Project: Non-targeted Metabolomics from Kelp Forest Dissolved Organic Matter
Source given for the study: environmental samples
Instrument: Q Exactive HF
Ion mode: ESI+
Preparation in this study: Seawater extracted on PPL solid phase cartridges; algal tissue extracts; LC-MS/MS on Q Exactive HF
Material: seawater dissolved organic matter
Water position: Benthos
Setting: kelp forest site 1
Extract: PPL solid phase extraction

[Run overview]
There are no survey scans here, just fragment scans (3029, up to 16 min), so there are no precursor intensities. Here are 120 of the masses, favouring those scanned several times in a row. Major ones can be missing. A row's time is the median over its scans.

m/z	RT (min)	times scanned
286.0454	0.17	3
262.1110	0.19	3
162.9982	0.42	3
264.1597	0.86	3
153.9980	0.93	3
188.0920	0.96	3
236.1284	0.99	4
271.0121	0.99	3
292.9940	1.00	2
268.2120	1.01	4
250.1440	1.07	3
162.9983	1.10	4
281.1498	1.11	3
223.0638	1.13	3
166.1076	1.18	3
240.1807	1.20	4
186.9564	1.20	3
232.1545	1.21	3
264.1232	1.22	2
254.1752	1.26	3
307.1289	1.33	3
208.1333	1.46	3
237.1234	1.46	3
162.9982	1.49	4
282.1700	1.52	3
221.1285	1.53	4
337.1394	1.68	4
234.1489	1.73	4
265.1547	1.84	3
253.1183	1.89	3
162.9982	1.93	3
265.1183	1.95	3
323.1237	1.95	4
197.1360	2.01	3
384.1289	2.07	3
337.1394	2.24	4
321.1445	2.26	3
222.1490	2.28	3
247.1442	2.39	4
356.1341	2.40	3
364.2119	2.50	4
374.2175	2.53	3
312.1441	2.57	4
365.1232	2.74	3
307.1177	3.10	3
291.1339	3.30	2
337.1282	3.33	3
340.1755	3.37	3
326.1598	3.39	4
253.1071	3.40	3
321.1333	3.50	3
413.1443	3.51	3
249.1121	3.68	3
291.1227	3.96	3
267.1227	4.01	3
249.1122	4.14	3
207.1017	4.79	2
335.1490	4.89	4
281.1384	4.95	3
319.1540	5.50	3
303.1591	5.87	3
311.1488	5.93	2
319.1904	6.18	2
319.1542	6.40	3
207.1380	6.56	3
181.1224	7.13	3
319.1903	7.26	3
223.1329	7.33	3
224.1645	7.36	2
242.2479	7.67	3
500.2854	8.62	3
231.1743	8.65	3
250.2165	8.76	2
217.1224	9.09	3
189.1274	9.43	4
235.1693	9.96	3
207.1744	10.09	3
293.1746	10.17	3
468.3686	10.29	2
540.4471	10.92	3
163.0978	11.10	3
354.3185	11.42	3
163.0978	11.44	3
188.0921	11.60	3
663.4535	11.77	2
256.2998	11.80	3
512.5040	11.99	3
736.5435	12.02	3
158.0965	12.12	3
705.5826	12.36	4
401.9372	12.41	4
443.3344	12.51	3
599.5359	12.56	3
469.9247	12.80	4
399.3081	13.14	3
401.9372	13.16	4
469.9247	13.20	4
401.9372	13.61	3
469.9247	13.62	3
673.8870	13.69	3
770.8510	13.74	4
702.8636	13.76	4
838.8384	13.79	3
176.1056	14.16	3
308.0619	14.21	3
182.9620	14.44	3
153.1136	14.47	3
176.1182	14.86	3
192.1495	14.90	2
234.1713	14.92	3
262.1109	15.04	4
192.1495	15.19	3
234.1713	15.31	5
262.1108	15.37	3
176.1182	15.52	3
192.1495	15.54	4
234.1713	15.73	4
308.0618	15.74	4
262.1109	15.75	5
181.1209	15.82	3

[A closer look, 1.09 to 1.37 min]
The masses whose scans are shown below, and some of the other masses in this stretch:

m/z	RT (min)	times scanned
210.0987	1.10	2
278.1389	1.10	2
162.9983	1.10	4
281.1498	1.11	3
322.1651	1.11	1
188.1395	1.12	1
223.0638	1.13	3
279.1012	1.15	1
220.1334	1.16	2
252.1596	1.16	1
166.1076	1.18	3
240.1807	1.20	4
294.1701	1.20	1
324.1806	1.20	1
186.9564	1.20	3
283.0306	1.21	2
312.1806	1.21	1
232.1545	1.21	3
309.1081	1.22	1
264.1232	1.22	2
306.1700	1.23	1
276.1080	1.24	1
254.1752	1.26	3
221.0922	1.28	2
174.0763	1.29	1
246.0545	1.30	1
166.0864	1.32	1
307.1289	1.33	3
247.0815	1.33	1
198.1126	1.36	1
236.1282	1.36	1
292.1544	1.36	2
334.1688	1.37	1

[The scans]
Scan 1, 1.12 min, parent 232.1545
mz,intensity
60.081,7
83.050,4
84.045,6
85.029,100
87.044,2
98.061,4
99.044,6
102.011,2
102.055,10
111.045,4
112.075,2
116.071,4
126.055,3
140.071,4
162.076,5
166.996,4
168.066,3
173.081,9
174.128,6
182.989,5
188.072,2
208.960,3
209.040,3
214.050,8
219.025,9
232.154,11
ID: Lipid: CAR 4:0 (C11H21NO4, [M+H]+).
Fragment ions: 60.081 = C3H10N+ | 84.045 = C4H6NO+ | 85.029 = C4H5O2+ | 98.061 = C5H8NO+ | 99.044 = C5H7O2+ | 102.055 = C4H8NO2+ | 111.045 = C6H7O2+ | 162.076 = C6H12NO4+ (loss of C5H10) | 173.081 = C8H13O4+ (loss of C3H9N) | 232.154 = C11H22NO4+ precursor

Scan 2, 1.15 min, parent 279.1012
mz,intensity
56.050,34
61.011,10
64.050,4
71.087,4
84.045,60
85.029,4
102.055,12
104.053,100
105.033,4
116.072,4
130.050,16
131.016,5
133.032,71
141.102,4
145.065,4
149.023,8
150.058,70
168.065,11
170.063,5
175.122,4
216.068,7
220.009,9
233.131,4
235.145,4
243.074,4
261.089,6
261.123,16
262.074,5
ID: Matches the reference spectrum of gamma-Glutamylmethionine. Formula C10H18N2O5S, ion [M+H]+, structure CSCCC(N=C(O)CCC(N)C(=O)O)C(=O)O. (Carboxylic acids and derivatives).
Fragment ions: 56.050 = C3H6N+ | 61.011 = C2H5S+ | 84.045 = C4H6NO+ | 85.029 = C4H5O2+ | 102.055 = C4H8NO2+ (*CCC(N)C(=O)O) | 104.053 = C4H10NS+ | 130.050 = C5H8NO3+ | 131.016 = C5H7O2S+ | 133.032 = C5H9O2S+ (*C(CCSC)C(=O)O) | 150.058 = C5H12NO2S+ | 168.065 = C8H10NO3+

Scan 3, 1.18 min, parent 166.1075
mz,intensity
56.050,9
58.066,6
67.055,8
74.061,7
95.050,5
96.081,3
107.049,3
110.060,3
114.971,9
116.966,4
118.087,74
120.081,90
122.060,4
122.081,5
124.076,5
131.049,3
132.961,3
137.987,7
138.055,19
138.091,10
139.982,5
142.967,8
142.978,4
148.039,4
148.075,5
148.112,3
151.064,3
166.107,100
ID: Ion formula C6H16NO4+; adduct and structure open.

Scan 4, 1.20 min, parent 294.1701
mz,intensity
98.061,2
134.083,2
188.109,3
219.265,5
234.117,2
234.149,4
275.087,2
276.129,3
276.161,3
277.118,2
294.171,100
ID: Ion formula probably C16H24NO4+.

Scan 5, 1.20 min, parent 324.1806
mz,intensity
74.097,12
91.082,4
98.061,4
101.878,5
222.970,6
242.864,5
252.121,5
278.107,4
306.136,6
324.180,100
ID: Likely formula C17H25NO5 ([M+H]+, ion C17H26NO5+).

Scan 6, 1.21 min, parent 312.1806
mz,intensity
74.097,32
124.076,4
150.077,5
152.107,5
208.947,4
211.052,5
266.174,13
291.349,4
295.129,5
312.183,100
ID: Ion formula probably C16H26NO5+. (p = 0.73).
Fragment ions: 74.097 = C4H12N+ | 124.076 = C7H10NO+ | 150.077 = C5H12NO4+ | 152.107 = C9H14NO+ | 312.183 = C16H26NO5+ precursor

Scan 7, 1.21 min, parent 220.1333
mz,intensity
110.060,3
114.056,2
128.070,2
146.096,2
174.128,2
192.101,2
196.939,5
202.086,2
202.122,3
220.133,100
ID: Likely formula C13H17NO2 ([M+H]+, ion C13H18NO2+). (p = 0.86).
Fragment ions: 110.060 = C6H8NO+ | 114.056 = C5H8NO2+ | 128.070 = C6H10NO2+ (loss of C7H8) | 174.128 = C12H16N+ (loss of CH2O2) | 202.122 = C13H16NO+ (loss of H2O) | 220.133 = C13H18NO2+ precursor

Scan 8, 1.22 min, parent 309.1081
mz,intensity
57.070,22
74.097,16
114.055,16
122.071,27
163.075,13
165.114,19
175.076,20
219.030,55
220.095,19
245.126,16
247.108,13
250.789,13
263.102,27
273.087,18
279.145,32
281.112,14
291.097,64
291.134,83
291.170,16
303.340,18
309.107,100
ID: Ion formula C14H17N2O6+; adduct and structure open. This scan alone may not settle the call.

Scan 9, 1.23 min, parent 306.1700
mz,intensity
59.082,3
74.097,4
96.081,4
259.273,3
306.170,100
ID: Likely formula C17H23NO4 ([M+H]+, ion C17H24NO4+). (p = 0.83).
Fragment ions: 74.097 = C4H12N+ | 96.081 = C6H10N+ | 306.170 = C17H24NO4+ precursor

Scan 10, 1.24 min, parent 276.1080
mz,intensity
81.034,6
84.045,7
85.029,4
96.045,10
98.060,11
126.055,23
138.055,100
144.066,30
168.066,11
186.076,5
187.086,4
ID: Likely N-Acetylmuramic Acid, CC(=O)NC1C(O)OC(CO)C(O)C1OC(C)C(=O)O (C11H19NO8, [M+H-H2O]+). (p = 0.77). Likely class: Organooxygen compounds.
Ranked candidates: 77% N-Acetylmuramic Acid, CC(=O)NC1C(O)OC(CO)C(O)C1OC(C)C(=O)O as [M+H-H2O]+ | 13% CC(O)=NC1C2OCC(O2)C(O)C1OC(C)C(=O)O as [M+H]+ | 10% none of these
Fragment ions: 81.034 = C5H5O+ | 84.045 = C4H6NO+ | 96.045 = C5H6NO+ | 98.060 = C5H8NO+ | 126.055 = C6H8NO2+ | 138.055 = C7H8NO2+ | 144.066 = C6H10NO3+ | 168.066 = C8H10NO3+ | 186.076 = C8H12NO4+ (loss of C3H6O3)

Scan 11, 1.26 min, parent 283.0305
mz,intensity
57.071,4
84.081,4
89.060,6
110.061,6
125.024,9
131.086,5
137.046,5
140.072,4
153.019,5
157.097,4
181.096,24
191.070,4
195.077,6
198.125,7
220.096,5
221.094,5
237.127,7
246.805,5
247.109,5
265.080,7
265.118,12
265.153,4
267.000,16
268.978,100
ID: Reads as inorganic or metal-containing ion. This scan alone may not settle the call. (p = 0.78)

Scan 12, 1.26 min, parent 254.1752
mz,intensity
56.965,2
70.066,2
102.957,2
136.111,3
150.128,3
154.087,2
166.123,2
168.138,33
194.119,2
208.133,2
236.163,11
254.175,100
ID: Ion formula C14H24NO3+; adduct and structure open. (p = 1.00).
Fragment ions: 70.066 = C4H8N+ | 150.128 = C10H16N+ | 154.087 = C8H12NO2+ | 166.123 = C10H16NO+ (loss of C4H8O2) | 168.138 = C10H18NO+ (loss of C4H6O2) | 194.119 = C11H16NO2+ (loss of C3H8O) | 208.133 = C12H18NO2+ (loss of C2H6O) | 254.175 = C14H24NO3+ precursor

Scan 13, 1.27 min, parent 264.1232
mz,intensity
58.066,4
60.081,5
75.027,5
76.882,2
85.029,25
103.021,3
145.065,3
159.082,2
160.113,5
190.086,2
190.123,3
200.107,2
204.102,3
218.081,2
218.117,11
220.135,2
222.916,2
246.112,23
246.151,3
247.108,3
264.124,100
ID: Ion formula C14H18NO4+; adduct and structure open. (p = 0.96).
Fragment ions: 58.066 = C3H8N+ | 60.081 = C3H10N+ | 85.029 = C4H5O2+ | 145.065 = C10H9O+ | 160.113 = C11H14N+ | 190.123 = C12H16NO+ (loss of C2H2O3) | 200.107 = C13H14NO+ (loss of CH2O2 + H2O) | 204.102 = C12H14NO2+ (loss of C2H4O2) | 218.081 = C12H12NO3+ (loss of C2H6O) | 218.117 = C13H16NO2+ (loss of CH2O2) | 246.112 = C14H16NO3+ (loss of H2O) | 264.124 = C14H18NO4+ precursor

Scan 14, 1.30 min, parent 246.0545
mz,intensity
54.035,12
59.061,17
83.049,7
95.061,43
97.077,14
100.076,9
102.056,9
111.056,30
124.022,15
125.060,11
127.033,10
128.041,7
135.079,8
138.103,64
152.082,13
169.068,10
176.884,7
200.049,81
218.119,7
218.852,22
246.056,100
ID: Level 4: C8H11N3O4S | [M+H]+.
Fragment ions: 54.035 = C3H4N+ | 59.061 = C2H7N2+ | 83.049 = C5H7O+ | 95.061 = C5H7N2+ | 97.077 = C5H9N2+ | 100.076 = C5H10NO+ | 111.056 = C5H7N2O+ | 124.022 = C6H6NS+ | 125.060 = C7H9O2+ | 127.033 = C5H7N2S+ | 138.103 = C7H12N3+ | 152.082 = C7H10N3O+ (loss of CH2O3S) | 200.049 = C7H10N3O2S+ (loss of CH2O2) | 246.056 = C8H12N3O4S+ precursor

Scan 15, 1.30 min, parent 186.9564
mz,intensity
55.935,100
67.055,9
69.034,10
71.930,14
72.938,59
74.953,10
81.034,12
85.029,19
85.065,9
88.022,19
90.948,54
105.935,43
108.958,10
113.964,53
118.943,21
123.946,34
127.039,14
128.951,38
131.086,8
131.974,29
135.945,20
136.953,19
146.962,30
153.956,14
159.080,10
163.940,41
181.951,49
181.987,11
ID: Reads as inorganic or metal-containing ion. (p = 0.80)

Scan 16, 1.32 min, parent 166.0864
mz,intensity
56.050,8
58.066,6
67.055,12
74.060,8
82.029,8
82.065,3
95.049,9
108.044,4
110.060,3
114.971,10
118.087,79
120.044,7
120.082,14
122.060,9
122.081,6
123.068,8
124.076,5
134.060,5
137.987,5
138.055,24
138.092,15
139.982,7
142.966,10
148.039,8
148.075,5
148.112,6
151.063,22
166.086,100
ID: Ion formula C9H12NO2+; adduct and structure open. (p = 1.00).
Fragment ions: 56.050 = C3H6N+ | 58.066 = C3H8N+ | 67.055 = C5H7+ (loss of C4H5NO2) | 74.060 = C3H8NO+ (loss of C6H4O) | 82.029 = C4H4NO+ (loss of C5H8O) | 95.049 = C6H7O+ (loss of C3H5NO) | 108.044 = C6H6NO+ (loss of C3H6O) | 110.060 = C6H8NO+ (loss of C3H4O) | 120.044 = C7H6NO+ (loss of C2H6O) | 120.082 = C8H10N+ (loss of CH2O2) | 122.060 = C7H8NO+ (loss of C2H4O) | 123.068 = C7H9NO+• | 124.076 = C7H10NO+ (loss of C2H2O) | 134.060 = C8H8NO+ (loss of CH4O) | 138.055 = C7H8NO2+ (loss of C2H4) | 138.092 = C8H12NO+ (loss of CO) | 148.075 = C9H10NO+ (loss of H2O) | 151.063 = C8H9NO2+• | 166.086 = C9H12NO2+ precursor

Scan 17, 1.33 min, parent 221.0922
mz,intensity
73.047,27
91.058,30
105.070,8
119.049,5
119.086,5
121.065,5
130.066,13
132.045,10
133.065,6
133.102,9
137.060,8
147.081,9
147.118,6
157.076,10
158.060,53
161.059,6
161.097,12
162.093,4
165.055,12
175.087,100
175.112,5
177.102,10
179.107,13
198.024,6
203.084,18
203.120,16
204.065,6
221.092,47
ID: Likely formula C11H12N2O3 ([M+H]+, ion C11H13N2O3+). (p = 0.88).
Ranked candidates for C11H12N2O3 [M+H]+: 47% Oxindolylalanine, NC(CC1C(=O)Nc2ccccc21)C(=O)O | 4% O=C(O)C1CC2c3ccccc3NOC2N1 | 49% none of these
Fragment ions: 105.070 = C8H9+ | 119.049 = C8H7O+ | 119.086 = C9H11+ | 121.065 = C8H9O+ | 130.066 = C9H8N+ (loss of C2H5NO3) | 132.045 = C8H6NO+ (loss of C3H7NO2) | 133.065 = C9H9O+ (loss of C2H4N2O2) | 133.102 = C10H13+ (loss of CN2O3) | 137.060 = C8H9O2+ (loss of C3H4N2O) | 147.081 = C10H11O+ (loss of CH2N2O2) | 157.076 = C10H9N2+ (loss of CH2O2 + H2O) | 158.060 = C10H8NO+ (loss of CH5NO2) | 162.093 = C10H12NO+ (loss of CHNO2) | 165.055 = C9H9O3+ (loss of C2H4N2) | 175.087 = C10H11N2O+ (loss of CH2O2) | 177.102 = C10H13N2O+ (loss of CO2) | 204.065 = C11H10NO3+ (loss of NH3) | 221.092 = C11H13N2O3+ precursor

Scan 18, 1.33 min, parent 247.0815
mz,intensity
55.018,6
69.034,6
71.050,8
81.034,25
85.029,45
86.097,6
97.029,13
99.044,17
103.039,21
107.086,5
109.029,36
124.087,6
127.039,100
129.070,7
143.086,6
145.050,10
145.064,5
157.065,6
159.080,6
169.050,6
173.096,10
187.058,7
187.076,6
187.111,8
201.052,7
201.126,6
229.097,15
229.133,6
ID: Ion formula C10H15O7+; adduct and structure open. (p = 1.00).
Ranked candidates: 9% CC(=O)OC1C2COC(O2)C(OC(C)=O)C1O as [M+H]+ | 5% cellulose acetate, CC(=O)OCC1OC(O)C(OC(C)=O)C(O)C1O as [M+H-H2O]+ | 4% CC(=O)OC1C2OCC(O2)C(O)C1OC(C)=O as [M+H]+ | 4% CC(=O)OCC1OC(O)(COC(C)=O)C(O)C1O as [M+H-H2O]+ | 78% none of these
Fragment ions: 55.018 = C3H3O+ | 69.034 = C4H5O+ | 71.050 = C4H7O+ | 81.034 = C5H5O+ | 85.029 = C4H5O2+ | 97.029 = C5H5O2+ | 99.044 = C5H7O2+ | 103.039 = C4H7O3+ | 107.086 = C8H11+ | 109.029 = C6H5O2+ | 127.039 = C6H7O3+ | 145.050 = C6H9O4+ | 169.050 = C8H9O4+ (loss of C2H6O3)

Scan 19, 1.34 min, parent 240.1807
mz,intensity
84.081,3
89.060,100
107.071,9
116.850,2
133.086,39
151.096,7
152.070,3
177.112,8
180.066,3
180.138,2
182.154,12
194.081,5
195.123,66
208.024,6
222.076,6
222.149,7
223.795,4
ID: Likely formula C10H22O5 ([M+NH4]+, ion C10H26NO5+). (p = 0.92). Likely class: Organooxygen compounds.
Ranked candidates for C10H22O5 [M+NH4]+: 43% 3,6,9,12-Tetraoxatetradecan-1-ol, CCOCCOCCOCCOCCO | 57% none of these
Fragment ions: 89.060 = C4H9O2+ | 107.071 = C4H11O3+ | 151.096 = C6H15O4+ (loss of C4H11NO) | 177.112 = C8H17O4+ | 195.123 = C8H19O5+ (loss of C2H7N)

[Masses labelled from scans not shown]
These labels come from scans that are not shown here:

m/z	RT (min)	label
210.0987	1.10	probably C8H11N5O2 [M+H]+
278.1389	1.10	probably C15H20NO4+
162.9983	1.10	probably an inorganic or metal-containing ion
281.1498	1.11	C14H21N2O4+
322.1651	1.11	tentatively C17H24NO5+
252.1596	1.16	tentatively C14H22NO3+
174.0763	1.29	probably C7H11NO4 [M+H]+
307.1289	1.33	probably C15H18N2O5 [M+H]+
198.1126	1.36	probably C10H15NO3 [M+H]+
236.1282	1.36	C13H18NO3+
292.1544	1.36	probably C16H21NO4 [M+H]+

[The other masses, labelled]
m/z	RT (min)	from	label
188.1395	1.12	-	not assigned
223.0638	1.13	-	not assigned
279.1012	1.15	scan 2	putatively gamma-Glutamylmethionine, C10H18N2O5S [M+H]+
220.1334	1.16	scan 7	probably C13H17NO2 [M+H]+
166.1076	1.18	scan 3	probably C6H16NO4+
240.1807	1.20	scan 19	probably C10H22O5 [M+NH4]+, in a PEG-type series, so probably a contaminant
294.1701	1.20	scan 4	tentatively C16H24NO4+
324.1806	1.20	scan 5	probably C17H25NO5 [M+H]+
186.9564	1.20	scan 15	probably an inorganic or metal-containing ion
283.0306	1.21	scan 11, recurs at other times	probably an inorganic or metal-containing ion (perhaps background, or a peak's tail)
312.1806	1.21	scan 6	tentatively C16H26NO5+
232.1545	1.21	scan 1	CAR 4:0, C11H21NO4 [M+H]+
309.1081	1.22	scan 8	probably C14H17N2O6+
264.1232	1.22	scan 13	C14H18NO4+
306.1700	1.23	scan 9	probably C17H23NO4 [M+H]+
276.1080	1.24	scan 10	likely N-Acetylmuramic Acid, C11H19NO8 [M+H-H2O]+
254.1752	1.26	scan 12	C14H24NO3+
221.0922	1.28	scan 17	probably C11H12N2O3 [M+H]+
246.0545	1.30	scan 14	probably C8H11N3O4S [M+H]+
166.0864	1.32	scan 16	C9H12NO2+
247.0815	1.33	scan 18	C10H15O7+
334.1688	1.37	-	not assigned